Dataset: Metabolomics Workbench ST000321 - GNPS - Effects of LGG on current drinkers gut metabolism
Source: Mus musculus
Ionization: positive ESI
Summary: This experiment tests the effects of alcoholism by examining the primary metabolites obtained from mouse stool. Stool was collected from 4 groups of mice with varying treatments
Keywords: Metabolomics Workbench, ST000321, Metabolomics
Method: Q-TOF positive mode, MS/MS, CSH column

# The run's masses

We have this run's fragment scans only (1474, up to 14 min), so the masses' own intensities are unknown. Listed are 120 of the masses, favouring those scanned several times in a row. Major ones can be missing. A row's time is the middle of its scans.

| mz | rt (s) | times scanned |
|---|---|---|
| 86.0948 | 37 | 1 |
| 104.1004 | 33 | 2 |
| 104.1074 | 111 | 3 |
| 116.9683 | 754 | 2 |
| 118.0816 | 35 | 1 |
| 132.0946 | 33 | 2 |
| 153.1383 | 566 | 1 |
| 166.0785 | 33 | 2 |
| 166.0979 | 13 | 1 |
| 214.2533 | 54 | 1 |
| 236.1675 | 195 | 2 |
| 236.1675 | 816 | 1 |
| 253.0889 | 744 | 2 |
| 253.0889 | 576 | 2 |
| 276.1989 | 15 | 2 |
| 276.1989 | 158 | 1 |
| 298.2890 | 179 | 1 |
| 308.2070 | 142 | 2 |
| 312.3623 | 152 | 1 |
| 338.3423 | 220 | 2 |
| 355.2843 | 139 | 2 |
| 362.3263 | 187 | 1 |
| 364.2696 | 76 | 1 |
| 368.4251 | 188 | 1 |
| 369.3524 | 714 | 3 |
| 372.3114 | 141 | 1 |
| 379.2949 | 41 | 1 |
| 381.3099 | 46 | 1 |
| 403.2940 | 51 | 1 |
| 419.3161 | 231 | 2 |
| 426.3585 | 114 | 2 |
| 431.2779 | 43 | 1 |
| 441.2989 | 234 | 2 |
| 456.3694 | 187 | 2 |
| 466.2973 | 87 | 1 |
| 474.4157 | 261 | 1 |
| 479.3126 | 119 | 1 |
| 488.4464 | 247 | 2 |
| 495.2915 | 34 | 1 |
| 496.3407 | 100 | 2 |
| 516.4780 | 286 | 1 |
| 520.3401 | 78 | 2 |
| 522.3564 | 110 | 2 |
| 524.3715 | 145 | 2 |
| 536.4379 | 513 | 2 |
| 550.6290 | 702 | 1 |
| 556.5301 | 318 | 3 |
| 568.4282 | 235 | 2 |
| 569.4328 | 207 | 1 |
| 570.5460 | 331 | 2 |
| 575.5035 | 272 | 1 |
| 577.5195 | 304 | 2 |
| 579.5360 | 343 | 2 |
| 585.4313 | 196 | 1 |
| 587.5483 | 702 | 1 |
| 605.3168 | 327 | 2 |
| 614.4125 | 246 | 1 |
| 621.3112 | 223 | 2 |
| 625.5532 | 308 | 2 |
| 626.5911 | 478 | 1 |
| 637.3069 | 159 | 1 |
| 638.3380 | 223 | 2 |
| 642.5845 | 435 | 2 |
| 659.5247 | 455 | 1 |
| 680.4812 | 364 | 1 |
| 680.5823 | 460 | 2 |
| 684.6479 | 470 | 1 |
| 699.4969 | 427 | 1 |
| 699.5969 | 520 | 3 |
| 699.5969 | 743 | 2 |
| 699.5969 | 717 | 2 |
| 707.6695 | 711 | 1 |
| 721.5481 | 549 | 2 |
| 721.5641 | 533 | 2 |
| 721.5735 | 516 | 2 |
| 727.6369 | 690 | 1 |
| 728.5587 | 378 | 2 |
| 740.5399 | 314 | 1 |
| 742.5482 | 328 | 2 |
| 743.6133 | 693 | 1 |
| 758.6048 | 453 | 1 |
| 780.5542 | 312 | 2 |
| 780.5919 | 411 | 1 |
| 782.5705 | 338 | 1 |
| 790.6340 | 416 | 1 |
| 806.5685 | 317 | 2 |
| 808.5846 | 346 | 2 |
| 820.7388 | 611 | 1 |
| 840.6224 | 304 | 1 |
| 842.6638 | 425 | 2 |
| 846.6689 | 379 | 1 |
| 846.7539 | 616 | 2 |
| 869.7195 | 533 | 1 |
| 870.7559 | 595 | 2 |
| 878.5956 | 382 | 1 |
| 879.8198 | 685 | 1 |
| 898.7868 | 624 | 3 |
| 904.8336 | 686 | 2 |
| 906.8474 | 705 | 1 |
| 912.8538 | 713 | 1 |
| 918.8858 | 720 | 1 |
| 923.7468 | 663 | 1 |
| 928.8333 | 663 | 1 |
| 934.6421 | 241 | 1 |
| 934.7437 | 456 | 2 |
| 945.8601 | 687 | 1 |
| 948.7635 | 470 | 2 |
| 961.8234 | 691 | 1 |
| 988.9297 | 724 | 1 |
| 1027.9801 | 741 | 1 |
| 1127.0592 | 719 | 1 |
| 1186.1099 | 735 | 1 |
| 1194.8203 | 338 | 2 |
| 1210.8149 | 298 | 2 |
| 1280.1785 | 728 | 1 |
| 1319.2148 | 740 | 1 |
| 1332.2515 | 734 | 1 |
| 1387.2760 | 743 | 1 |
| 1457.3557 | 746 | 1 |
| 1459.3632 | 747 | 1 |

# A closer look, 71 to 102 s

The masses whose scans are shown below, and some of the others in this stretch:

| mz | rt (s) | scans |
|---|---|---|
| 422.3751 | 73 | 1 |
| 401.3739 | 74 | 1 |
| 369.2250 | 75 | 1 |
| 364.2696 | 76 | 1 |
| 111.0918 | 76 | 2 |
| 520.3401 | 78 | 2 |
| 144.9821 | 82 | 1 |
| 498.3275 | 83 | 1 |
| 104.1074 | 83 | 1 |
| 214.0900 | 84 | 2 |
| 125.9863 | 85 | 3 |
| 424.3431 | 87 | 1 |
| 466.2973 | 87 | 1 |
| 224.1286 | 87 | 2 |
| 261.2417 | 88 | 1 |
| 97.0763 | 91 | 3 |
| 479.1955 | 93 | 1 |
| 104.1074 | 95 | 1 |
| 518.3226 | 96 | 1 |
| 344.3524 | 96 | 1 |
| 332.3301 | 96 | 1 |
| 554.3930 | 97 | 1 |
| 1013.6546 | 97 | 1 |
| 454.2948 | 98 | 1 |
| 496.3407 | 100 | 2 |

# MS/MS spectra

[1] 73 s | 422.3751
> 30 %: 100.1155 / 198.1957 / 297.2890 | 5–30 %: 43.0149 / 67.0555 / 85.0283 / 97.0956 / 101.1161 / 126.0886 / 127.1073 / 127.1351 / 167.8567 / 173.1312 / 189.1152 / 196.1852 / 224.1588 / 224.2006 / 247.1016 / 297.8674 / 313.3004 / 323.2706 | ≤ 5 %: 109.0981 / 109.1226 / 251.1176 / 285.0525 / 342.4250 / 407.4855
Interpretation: Ion C25H48N3O2+, likely [M+H]+ of C25H47N3O2; structure open. A better scan would help confirm this. Confidence 0.90.
Assigned peaks: 297.2890 = C18H37N2O+; 224.2006 = C14H26NO+; 198.1957 = C11H24N3+; 189.1152 = C12H15NO+•; 173.1312 = C13H17+; 85.0283 = C4H5O2+
Candidates for C25H47N3O2 [M+H]+, with the chance of each: O=C(CCCCCCCCCCCNC(=O)NC1CCCCC1)NC1CCCCC1 (in silico), p=0.20; something else, p=0.80

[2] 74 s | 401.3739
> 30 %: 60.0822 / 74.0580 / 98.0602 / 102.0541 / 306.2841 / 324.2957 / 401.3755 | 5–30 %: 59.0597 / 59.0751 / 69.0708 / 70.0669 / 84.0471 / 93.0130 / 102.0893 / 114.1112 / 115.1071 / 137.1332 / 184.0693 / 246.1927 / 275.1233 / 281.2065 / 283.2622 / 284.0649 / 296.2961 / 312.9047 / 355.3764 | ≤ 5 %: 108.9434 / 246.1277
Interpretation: By mass alone: 102.0541 C4H8NO2+, 98.0602 C5H8NO+, 59.0597 C2H7N2+.

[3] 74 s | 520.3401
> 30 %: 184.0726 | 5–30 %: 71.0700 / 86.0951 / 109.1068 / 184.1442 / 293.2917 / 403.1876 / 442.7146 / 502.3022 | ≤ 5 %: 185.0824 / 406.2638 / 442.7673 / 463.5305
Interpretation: Likely the lipid LPC 18:2 (C26H50NO7P, [M+H]+). Confidence 0.74.
Assigned peaks: 184.0726 = C5H15NO4P+

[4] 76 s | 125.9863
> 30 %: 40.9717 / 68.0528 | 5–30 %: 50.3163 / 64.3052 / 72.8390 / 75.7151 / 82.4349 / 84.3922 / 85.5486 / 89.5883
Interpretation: Likely inorganic or metal-containing ion. A better scan would help confirm this. Confidence 0.78.

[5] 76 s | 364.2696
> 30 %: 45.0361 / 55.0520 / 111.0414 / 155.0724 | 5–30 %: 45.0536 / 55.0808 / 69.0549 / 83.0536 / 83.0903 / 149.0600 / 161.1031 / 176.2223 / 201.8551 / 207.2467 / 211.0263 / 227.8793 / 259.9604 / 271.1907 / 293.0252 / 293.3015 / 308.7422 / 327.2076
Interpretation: Ion formula probably C18H38NO6+. Some main peaks are unassigned, so the spectrum may be mixed.

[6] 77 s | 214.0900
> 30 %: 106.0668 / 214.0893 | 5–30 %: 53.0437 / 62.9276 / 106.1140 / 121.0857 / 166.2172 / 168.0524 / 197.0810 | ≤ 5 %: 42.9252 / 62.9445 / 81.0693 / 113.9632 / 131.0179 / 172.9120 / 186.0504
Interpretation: Composition C10H16NO2S+; not identified further. A better scan would help confirm this. Some main peaks are unassigned, so the spectrum may be mixed.

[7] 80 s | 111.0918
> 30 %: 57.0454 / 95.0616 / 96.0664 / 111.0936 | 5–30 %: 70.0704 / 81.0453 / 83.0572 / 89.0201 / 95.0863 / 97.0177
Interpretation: Composition C6H11N2+; not identified further. Some main peaks are unassigned, so the spectrum may be mixed.

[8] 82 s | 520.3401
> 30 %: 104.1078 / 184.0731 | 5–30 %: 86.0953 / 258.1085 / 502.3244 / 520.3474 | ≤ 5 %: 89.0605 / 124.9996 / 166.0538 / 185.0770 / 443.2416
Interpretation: Fragments are those of a lysophosphatidylcholine. Mass fits LPC 18:2, C26H50NO7P, as [M+H]+. The chain is known only by its carbons and double bonds.
Assigned peaks: 258.1085 = C8H21NO6P+; 184.0731 = C5H15NO4P+; 86.0953 = C5H12N+

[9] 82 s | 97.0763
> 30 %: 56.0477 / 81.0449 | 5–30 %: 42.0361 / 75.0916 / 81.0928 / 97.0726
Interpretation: Composition C5H9N2+; not identified further. Some main peaks are unassigned, so the spectrum may be mixed.

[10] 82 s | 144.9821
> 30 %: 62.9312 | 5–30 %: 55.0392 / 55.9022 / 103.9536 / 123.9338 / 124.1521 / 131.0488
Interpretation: Likely inorganic or metal-containing ion. Confidence 0.65.

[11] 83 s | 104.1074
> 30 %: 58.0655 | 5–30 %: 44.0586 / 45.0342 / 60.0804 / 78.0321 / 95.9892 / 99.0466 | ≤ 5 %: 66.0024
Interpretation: Composition C5H14NO+; not identified further. Confidence 1.00.
Assigned peaks: 60.0804 = C3H10N+ (C2H4O lost); 58.0655 = C3H8N+ (C2H6O lost); 45.0342 = C2H5O+ (C3H9N lost)

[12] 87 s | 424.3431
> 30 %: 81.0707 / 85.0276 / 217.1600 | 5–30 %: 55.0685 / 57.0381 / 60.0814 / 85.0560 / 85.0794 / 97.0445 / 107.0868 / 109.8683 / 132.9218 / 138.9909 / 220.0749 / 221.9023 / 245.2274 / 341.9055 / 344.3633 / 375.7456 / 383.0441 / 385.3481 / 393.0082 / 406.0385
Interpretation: Ion formula probably C25H46NO4+.

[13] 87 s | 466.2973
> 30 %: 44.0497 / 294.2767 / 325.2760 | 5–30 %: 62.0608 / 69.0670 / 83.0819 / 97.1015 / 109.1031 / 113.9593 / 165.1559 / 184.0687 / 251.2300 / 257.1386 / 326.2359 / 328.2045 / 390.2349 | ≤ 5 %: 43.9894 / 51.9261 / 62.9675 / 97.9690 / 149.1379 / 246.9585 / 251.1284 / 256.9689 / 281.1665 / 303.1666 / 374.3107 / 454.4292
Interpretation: Losses from the precursor: C2H8NO4P to 325.2760. By mass alone: 97.1015 C7H13+, 44.0497 C2H6N+.

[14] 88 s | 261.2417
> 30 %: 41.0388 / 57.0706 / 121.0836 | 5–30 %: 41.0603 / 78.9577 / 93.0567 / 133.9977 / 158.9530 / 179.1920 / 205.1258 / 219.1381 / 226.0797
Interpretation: By mass alone: 57.0706 C4H9+, 41.0388 C3H5+.

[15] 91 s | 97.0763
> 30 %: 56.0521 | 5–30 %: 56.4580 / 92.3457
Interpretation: Composition C5H9N2+; not identified further. A better scan would help confirm this. Some main peaks are unassigned, so the spectrum may be mixed.

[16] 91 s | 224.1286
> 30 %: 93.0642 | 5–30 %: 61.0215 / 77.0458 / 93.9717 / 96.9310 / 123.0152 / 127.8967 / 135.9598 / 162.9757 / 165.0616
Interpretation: Ion formula probably C12H18NO3+. Some main peaks are unassigned, so the spectrum may be mixed.

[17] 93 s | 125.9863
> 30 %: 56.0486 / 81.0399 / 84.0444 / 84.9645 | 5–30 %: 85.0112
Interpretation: Unknown.

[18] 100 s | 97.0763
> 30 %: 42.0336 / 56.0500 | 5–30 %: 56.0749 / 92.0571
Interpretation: Composition C5H9N2+; not identified further. Confidence 0.99.
Assigned peaks: 56.0500 = C3H6N+ (C2H3N lost); 42.0336 = C2H4N+ (C3H5N lost)

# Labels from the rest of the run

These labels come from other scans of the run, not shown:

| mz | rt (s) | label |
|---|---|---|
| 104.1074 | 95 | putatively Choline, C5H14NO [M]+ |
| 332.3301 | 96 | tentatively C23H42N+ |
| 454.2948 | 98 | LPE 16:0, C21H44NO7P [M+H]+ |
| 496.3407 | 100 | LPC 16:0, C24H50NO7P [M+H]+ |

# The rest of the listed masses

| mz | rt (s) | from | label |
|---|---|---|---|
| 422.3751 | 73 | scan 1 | probably C25H47N3O2 [M+H]+ |
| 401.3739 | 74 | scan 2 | unknown |
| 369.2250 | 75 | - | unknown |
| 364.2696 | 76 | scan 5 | tentatively C18H38NO6+ (the spectrum may be mixed) |
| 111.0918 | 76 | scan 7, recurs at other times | probably C6H11N2+ (the spectrum may be mixed) (perhaps background, or a peak's tail) |
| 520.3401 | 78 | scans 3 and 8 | likely LPC 18:2, C26H50NO7P [M+H]+ |
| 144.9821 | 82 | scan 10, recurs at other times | probably an inorganic or metal-containing ion (perhaps background, or a peak's tail) |
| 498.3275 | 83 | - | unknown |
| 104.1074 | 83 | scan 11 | C5H14NO+ |
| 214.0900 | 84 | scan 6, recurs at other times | probably C10H16NO2S+ (the spectrum may be mixed) (perhaps background, or a peak's tail) |
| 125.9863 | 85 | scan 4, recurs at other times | probably an inorganic or metal-containing ion (perhaps background, or a peak's tail) |
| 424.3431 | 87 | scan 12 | tentatively C25H46NO4+ |
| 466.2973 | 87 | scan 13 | unknown |
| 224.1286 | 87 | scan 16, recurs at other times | tentatively C12H18NO3+ (the spectrum may be mixed) (perhaps background, or a peak's tail) |
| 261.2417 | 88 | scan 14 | unknown |
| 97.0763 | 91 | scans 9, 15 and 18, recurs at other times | probably C5H9N2+ (the spectrum may be mixed) (perhaps background, or a peak's tail) |
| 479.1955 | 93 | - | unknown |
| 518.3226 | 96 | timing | probably [M+Na]+ of the molecule that gives 496.3407 (LPC 16:0) |
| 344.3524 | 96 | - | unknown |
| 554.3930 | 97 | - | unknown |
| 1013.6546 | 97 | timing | probably [2M+Na]+ of the molecule that gives 496.3407 (LPC 16:0) |

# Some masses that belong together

- At 100 s, 3 masses probably come from one molecule, LPC 16:0 (C24H50NO7P): 496.3407 [M+H]+, 518.3226 [M+Na]+ and 1013.6546 [2M+Na]+.